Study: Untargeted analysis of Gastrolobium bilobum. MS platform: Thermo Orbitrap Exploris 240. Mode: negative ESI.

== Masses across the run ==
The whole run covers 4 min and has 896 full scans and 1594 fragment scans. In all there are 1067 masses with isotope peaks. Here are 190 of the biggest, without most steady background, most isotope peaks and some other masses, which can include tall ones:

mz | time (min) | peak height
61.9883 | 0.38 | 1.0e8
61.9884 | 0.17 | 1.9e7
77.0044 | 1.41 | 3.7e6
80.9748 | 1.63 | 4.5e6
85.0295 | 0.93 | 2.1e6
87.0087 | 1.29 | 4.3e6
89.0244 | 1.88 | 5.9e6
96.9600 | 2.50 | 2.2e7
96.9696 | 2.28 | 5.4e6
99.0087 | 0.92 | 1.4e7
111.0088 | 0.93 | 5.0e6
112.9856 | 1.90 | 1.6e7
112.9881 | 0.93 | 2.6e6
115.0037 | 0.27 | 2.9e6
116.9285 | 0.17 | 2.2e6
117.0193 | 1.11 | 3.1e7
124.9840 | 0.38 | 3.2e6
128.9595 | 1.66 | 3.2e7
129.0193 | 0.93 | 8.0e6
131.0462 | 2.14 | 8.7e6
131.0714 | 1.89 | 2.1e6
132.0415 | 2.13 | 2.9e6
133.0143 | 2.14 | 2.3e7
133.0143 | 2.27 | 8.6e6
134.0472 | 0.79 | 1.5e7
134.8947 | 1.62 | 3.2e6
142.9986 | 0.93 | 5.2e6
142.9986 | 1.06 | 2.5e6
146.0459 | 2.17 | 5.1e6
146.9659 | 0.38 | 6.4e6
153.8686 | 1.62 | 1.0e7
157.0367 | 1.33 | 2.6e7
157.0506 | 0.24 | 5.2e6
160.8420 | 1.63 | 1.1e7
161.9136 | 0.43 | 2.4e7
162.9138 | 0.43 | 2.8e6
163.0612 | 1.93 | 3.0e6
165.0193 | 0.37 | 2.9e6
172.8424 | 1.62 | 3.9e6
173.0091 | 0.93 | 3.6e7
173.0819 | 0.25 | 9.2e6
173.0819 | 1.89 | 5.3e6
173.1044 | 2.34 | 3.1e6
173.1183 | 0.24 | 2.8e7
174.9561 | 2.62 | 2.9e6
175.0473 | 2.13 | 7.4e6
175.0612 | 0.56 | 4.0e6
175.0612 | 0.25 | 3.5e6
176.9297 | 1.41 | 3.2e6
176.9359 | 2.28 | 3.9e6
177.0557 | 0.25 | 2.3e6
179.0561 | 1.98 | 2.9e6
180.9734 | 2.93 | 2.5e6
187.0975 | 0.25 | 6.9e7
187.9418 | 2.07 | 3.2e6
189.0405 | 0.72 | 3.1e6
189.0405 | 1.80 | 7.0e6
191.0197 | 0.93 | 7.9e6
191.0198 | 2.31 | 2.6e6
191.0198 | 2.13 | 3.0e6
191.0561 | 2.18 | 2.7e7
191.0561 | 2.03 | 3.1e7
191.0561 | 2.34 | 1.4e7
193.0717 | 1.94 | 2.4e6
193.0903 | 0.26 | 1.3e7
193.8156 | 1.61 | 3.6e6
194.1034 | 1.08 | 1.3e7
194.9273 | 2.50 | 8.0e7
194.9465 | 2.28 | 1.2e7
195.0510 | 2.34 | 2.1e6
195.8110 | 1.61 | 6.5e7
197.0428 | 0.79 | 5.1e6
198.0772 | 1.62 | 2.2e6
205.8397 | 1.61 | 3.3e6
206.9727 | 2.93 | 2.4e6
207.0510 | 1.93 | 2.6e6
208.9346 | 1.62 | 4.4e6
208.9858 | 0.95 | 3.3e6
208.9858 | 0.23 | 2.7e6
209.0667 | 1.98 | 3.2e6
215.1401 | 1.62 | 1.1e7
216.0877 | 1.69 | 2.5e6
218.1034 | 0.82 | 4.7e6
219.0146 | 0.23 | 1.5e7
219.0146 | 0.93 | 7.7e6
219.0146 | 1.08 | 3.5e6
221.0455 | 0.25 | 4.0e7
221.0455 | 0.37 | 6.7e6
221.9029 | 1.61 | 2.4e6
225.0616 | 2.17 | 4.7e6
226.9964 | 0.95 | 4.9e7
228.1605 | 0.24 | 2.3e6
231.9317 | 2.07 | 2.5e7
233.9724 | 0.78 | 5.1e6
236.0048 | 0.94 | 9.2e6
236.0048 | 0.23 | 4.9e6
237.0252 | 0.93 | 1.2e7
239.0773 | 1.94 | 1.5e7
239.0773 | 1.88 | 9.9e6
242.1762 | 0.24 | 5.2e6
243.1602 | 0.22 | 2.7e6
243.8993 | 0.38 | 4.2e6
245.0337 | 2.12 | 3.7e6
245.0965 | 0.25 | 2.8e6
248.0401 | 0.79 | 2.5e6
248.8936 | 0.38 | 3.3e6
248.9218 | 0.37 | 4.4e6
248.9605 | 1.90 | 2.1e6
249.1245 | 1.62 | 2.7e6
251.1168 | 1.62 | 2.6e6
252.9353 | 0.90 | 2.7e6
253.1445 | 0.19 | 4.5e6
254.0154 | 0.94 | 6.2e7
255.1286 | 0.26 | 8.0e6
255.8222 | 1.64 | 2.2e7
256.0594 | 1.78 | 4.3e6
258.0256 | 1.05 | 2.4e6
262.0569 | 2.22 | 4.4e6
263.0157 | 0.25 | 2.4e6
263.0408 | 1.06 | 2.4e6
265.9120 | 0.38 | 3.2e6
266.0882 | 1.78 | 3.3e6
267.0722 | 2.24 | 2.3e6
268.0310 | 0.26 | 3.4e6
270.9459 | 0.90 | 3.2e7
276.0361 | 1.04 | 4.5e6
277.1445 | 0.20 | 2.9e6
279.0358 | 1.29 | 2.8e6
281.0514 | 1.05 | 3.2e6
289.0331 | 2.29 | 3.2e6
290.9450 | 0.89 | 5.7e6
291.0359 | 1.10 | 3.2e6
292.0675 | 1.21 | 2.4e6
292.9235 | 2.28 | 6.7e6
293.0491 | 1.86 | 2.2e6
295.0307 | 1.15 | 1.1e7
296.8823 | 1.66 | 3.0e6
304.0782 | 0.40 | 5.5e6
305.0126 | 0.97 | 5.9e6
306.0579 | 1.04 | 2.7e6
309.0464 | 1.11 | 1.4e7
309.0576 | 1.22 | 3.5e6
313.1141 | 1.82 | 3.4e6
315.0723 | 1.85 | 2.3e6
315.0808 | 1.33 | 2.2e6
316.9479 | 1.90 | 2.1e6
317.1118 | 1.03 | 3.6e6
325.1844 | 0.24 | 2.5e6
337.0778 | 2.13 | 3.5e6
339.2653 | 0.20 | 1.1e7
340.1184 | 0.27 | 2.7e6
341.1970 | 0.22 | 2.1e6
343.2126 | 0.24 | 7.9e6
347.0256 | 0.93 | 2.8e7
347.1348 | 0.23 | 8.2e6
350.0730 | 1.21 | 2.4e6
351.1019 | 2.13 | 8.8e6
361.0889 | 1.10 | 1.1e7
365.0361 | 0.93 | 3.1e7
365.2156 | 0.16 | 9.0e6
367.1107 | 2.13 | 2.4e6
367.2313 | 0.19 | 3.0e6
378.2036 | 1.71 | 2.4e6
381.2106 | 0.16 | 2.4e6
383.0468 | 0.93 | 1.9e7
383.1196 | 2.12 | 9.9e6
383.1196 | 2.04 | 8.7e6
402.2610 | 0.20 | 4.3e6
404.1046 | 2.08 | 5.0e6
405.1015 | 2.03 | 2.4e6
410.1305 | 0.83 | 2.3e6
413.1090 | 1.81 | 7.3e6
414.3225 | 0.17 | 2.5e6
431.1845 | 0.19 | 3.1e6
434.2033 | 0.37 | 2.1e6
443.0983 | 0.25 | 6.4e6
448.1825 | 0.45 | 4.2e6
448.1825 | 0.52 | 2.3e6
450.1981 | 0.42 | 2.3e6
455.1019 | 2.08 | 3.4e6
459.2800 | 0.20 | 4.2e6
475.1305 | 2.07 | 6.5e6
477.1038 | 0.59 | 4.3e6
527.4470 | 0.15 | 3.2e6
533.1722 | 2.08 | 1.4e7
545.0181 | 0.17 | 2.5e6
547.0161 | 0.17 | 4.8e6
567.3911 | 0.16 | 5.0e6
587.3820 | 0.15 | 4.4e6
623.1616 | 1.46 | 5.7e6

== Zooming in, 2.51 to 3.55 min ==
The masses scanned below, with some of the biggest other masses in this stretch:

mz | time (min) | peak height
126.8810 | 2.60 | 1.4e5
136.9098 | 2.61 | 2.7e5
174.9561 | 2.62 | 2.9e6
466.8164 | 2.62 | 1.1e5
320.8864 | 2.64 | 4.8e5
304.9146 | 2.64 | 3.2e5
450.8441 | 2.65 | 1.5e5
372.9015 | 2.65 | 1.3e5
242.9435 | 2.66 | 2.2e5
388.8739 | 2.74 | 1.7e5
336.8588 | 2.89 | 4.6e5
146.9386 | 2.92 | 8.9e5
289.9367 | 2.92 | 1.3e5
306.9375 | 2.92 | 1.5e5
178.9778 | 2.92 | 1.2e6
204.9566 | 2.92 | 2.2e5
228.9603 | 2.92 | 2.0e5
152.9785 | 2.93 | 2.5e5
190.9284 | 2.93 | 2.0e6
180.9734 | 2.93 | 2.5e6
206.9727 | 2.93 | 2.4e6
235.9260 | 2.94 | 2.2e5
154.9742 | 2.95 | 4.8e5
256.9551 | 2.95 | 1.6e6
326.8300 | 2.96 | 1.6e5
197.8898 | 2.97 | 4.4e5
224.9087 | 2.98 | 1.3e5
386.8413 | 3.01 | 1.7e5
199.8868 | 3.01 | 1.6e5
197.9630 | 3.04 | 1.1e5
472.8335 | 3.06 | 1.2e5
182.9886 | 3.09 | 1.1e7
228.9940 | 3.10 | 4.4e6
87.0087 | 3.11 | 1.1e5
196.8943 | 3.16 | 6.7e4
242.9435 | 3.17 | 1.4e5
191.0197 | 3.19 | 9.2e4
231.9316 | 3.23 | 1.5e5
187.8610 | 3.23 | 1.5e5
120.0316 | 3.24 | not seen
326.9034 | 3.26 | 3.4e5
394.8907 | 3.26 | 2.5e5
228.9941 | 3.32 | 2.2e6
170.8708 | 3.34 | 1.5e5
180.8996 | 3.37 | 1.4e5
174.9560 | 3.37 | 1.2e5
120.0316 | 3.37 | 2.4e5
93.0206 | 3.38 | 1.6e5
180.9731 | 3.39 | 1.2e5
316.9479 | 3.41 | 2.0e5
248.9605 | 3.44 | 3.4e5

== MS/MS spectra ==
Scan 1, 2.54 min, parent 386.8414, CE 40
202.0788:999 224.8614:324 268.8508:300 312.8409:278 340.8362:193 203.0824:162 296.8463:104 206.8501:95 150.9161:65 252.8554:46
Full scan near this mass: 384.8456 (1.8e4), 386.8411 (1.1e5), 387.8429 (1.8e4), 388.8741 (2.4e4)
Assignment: Likely inorganic or metal-containing ion.

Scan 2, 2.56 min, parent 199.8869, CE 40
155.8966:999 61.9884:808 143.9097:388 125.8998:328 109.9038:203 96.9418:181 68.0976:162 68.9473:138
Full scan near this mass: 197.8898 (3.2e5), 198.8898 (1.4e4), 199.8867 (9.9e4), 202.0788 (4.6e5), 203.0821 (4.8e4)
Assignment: Likely inorganic or metal-containing ion.

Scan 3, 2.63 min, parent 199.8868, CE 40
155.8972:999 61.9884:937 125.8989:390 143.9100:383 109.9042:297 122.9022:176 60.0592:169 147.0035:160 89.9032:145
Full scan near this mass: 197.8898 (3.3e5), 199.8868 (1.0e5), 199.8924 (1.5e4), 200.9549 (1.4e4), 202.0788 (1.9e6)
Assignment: Likely inorganic or metal-containing ion.

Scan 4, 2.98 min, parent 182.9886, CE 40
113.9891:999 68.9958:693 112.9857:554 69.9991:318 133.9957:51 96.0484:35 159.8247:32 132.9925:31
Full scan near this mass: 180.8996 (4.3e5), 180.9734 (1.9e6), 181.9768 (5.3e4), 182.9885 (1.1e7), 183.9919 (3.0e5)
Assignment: Best ion formula, uncertain: C3HF6O2-. Much of the strong signal is not assigned to this ion.

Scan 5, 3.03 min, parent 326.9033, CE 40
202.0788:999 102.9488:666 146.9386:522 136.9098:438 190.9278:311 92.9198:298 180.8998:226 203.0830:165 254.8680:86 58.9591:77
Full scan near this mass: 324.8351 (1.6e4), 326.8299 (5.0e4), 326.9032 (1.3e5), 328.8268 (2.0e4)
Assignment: Likely inorganic or metal-containing ion.

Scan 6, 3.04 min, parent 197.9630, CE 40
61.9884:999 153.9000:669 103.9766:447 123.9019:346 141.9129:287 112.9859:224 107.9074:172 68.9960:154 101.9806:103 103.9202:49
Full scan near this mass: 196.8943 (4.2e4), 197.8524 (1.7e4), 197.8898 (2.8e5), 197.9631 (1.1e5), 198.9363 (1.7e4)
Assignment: Likely inorganic or metal-containing ion. The spectrum may be mixed.

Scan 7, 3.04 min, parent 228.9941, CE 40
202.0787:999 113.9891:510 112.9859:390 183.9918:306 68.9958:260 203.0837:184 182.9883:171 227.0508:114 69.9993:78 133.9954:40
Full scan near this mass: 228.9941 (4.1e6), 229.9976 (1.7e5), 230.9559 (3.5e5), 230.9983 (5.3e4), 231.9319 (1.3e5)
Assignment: Best ion formula, uncertain: C4H3F6O4-. Much of the strong signal is not assigned to this ion.

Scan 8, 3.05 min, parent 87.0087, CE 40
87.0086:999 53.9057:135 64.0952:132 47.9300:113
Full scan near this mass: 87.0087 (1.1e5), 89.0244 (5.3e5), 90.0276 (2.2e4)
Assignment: Best ion formula, uncertain: C3H3O3-. Possibly formed in the source.

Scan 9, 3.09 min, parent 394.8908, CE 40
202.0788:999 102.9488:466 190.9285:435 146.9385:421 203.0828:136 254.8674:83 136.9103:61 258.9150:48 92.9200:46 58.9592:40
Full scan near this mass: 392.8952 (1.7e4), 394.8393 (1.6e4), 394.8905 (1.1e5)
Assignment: Likely inorganic or metal-containing ion.

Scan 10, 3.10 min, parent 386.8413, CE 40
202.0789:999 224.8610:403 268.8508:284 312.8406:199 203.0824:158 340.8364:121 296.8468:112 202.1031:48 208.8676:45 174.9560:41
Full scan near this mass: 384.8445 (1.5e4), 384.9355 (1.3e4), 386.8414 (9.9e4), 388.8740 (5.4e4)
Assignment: Likely inorganic or metal-containing ion.

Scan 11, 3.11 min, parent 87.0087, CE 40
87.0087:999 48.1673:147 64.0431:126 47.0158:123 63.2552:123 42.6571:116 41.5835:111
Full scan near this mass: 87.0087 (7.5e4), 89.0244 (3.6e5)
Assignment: Best ion formula, uncertain: C3H3O3-. A better scan would help confirm this.

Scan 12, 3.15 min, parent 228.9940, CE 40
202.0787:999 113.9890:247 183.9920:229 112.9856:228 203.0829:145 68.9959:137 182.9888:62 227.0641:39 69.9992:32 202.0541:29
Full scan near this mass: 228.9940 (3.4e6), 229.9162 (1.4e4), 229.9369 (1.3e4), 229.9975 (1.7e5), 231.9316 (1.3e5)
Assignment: Best ion formula, uncertain: C4H3F6O4-. Much of the strong signal is not assigned to this ion.

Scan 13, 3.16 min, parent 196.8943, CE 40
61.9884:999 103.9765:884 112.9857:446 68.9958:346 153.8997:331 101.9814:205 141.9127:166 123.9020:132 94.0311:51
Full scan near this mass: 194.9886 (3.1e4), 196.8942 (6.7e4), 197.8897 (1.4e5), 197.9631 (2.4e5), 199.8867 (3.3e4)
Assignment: Likely inorganic or metal-containing ion.

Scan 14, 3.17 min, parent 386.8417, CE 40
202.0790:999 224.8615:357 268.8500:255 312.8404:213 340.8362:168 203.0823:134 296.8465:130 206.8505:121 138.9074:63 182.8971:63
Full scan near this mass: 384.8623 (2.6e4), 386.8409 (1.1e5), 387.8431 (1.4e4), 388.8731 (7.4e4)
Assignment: Likely inorganic or metal-containing ion.

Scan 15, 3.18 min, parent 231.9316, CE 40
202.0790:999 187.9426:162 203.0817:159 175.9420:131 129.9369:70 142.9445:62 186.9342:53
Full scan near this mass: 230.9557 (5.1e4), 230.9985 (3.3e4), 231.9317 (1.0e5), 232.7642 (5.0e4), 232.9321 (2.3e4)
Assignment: Likely inorganic or metal-containing ion.

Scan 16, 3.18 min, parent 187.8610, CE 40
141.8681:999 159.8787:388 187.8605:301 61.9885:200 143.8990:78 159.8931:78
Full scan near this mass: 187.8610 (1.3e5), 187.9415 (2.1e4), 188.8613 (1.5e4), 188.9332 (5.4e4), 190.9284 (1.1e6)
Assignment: Likely inorganic or metal-containing ion.

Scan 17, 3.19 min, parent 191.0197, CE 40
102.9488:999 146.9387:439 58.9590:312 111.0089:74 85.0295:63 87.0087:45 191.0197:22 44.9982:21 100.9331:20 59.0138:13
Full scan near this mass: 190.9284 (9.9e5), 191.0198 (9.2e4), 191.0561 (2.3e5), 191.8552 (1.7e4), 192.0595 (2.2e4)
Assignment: The ion is C6H7O7-. Much of the strong signal is not assigned to this ion. The spectrum may be mixed.

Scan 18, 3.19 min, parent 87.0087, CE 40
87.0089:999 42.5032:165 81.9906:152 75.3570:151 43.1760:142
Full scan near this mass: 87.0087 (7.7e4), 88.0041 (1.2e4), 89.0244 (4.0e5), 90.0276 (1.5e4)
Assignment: Best ion formula, uncertain: C3H3O3-. A better scan would help confirm this.

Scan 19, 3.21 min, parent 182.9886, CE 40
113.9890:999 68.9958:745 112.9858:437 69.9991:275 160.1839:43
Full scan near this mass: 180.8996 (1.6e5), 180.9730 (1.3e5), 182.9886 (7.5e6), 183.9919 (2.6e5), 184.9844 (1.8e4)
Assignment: Best ion formula, uncertain: C3HF6O2-. Much of the strong signal is not assigned to this ion.

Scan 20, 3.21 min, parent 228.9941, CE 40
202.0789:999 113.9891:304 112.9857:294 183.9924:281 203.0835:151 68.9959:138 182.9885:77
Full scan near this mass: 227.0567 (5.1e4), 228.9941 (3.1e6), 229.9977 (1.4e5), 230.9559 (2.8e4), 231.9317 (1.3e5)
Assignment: Best ion formula, uncertain: C4H3F6O4-. Much of the strong signal is not assigned to this ion.

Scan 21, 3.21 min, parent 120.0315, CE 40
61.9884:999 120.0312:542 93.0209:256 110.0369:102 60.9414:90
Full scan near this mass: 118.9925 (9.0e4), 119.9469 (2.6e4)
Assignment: Best ion formula, uncertain: C4H2N5-. Much of the strong signal is not assigned to this ion.

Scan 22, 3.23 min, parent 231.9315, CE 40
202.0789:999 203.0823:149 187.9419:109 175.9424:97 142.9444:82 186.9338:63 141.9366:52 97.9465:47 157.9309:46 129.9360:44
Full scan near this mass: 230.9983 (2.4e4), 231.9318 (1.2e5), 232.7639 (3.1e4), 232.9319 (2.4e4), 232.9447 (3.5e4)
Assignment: Likely inorganic or metal-containing ion.

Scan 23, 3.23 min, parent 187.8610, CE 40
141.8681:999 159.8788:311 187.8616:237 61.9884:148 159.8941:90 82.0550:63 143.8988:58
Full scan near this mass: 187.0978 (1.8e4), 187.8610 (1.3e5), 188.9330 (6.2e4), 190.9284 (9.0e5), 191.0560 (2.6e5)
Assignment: Likely inorganic or metal-containing ion.

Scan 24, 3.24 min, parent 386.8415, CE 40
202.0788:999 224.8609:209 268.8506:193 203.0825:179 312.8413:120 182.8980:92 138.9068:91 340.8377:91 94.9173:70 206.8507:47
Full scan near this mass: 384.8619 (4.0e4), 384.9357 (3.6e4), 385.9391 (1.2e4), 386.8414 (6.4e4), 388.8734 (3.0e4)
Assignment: Likely inorganic or metal-containing ion.

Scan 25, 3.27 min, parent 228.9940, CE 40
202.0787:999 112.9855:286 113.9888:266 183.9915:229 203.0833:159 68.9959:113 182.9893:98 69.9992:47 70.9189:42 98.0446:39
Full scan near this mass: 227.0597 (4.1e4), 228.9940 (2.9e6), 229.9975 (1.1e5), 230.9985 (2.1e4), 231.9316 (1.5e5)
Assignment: Best ion formula, uncertain: C4H3F6O4-. Much of the strong signal is not assigned to this ion.

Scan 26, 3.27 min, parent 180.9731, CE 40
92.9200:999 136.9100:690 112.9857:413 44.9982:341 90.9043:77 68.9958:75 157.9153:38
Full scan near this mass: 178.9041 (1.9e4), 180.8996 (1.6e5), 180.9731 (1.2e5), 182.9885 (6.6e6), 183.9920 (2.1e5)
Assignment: Likely inorganic or metal-containing ion. A better scan would help confirm this. The spectrum may be mixed.

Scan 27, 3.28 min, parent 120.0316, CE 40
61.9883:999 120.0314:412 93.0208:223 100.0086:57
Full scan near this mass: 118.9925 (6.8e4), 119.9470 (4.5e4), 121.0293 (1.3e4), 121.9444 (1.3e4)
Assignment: Best ion formula, uncertain: C4H2N5-. A better scan would help confirm this. Much of the strong signal is not assigned to this ion.

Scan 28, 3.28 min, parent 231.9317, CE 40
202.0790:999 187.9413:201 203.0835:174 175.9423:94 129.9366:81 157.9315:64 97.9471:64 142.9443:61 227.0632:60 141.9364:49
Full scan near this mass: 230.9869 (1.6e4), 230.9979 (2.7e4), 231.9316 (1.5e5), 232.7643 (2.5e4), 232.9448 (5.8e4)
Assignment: Likely inorganic or metal-containing ion.

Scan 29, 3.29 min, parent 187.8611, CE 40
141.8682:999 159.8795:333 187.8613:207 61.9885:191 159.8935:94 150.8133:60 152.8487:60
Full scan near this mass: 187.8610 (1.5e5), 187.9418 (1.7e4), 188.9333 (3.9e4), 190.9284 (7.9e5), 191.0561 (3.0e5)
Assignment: Likely inorganic or metal-containing ion.

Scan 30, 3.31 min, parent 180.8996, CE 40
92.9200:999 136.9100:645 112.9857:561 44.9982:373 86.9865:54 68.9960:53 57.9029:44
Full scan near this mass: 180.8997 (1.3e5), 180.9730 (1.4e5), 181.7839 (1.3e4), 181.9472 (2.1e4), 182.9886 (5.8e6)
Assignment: Likely inorganic or metal-containing ion. A better scan would help confirm this. The spectrum may be mixed.

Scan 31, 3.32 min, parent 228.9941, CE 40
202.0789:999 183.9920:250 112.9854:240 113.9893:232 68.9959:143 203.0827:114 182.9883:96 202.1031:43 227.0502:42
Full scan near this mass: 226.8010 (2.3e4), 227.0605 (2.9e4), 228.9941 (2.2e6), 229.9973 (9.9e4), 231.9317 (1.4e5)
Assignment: Best ion formula, uncertain: C4H3F6O4-. Much of the strong signal is not assigned to this ion.

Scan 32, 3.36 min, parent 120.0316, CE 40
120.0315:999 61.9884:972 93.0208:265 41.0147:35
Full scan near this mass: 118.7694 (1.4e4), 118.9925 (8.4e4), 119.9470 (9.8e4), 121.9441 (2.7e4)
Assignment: Best ion formula, uncertain: C4H2N5-.

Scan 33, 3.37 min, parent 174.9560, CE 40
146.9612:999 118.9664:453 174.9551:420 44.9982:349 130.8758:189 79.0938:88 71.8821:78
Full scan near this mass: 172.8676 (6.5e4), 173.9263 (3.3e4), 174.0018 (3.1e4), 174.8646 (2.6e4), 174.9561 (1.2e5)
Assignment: Probably not a sample metabolite as such: calcium adduct ion, CaC3H3O6-.

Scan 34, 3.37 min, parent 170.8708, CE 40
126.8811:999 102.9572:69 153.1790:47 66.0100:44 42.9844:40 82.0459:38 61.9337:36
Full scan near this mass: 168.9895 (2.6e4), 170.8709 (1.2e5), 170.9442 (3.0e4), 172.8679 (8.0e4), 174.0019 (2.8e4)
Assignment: Likely inorganic or metal-containing ion.

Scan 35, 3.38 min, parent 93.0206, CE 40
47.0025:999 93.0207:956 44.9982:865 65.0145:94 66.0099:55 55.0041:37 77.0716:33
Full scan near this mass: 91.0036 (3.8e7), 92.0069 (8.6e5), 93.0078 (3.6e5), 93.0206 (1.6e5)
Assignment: Best ion formula, uncertain: C3HN4-. Possibly formed in the source. Much of the strong signal is not assigned to this ion. The spectrum may be mixed.

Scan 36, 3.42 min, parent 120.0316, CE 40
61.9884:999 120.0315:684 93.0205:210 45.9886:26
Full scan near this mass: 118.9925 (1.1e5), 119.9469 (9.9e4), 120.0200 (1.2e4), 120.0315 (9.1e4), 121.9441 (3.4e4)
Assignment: Best ion formula, uncertain: C4H2N5-. A better scan would help confirm this. The spectrum may be mixed.

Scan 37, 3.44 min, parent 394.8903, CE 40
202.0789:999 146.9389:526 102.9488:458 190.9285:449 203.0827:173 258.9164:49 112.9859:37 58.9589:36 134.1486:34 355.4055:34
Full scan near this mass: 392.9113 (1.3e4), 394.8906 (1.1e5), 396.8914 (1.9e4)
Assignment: Likely inorganic or metal-containing ion.

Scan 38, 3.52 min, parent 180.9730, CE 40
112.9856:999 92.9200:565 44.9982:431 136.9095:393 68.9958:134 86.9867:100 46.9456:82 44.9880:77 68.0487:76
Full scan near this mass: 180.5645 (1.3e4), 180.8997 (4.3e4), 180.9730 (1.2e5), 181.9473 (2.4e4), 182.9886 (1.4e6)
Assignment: Likely inorganic or metal-containing ion.

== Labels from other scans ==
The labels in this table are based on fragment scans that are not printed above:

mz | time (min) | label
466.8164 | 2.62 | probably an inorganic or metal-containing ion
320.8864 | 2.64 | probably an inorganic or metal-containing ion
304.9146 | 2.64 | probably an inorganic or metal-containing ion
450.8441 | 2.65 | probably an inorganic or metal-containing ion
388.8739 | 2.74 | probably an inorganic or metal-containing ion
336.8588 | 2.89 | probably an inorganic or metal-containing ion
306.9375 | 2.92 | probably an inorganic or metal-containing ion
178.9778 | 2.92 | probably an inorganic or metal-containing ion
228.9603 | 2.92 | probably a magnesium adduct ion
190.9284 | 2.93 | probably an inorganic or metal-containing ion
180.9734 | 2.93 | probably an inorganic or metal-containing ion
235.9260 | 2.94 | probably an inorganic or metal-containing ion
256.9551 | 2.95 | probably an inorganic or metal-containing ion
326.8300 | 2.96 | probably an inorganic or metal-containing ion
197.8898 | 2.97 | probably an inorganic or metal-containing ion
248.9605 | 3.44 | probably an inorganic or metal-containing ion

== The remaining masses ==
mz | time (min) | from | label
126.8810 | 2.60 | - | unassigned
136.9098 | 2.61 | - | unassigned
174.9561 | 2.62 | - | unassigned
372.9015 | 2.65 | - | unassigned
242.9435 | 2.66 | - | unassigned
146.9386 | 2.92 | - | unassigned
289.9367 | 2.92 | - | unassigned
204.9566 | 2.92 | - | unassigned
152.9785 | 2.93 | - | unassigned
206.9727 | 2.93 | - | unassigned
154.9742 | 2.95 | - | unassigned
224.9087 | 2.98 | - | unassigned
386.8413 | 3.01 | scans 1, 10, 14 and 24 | probably an inorganic or metal-containing ion
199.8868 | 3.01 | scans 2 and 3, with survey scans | probably an isotope peak of 197.8898
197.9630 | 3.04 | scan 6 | probably an inorganic or metal-containing ion
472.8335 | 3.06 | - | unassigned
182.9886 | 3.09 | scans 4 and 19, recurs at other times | tentatively C3HF6O2- (the spectrum may be mixed) (perhaps background, or a peak's tail)
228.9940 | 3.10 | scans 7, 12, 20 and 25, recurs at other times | tentatively C4H3F6O4- (the spectrum may be mixed) (perhaps background, or a peak's tail)
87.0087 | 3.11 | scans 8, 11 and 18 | tentatively C3H3O3-
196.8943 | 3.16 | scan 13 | probably an inorganic or metal-containing ion
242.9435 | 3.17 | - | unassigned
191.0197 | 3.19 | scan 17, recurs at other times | probably C6H7O7- (the spectrum may be mixed) (perhaps background, or a peak's tail)
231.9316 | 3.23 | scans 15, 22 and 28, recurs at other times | probably an inorganic or metal-containing ion (perhaps background, or a peak's tail)
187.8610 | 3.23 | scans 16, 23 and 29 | probably an inorganic or metal-containing ion
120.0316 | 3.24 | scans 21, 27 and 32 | tentatively C4H2N5- (the spectrum may be mixed) (not in the survey scan, so doubtful)
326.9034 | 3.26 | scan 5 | probably an inorganic or metal-containing ion
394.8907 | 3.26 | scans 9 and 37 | probably an inorganic or metal-containing ion
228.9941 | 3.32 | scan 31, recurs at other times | tentatively C4H3F6O4- (the spectrum may be mixed) (perhaps background, or a peak's tail)
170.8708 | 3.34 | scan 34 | probably an inorganic or metal-containing ion
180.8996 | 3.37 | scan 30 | probably an inorganic or metal-containing ion
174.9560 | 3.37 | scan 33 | probably a calcium adduct ion
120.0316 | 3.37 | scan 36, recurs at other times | tentatively C4H2N5- (the spectrum may be mixed) (perhaps background, or a peak's tail)
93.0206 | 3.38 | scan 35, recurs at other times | tentatively C3HN4- (the spectrum may be mixed) (perhaps background, or a peak's tail)
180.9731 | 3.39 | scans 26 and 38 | probably an inorganic or metal-containing ion
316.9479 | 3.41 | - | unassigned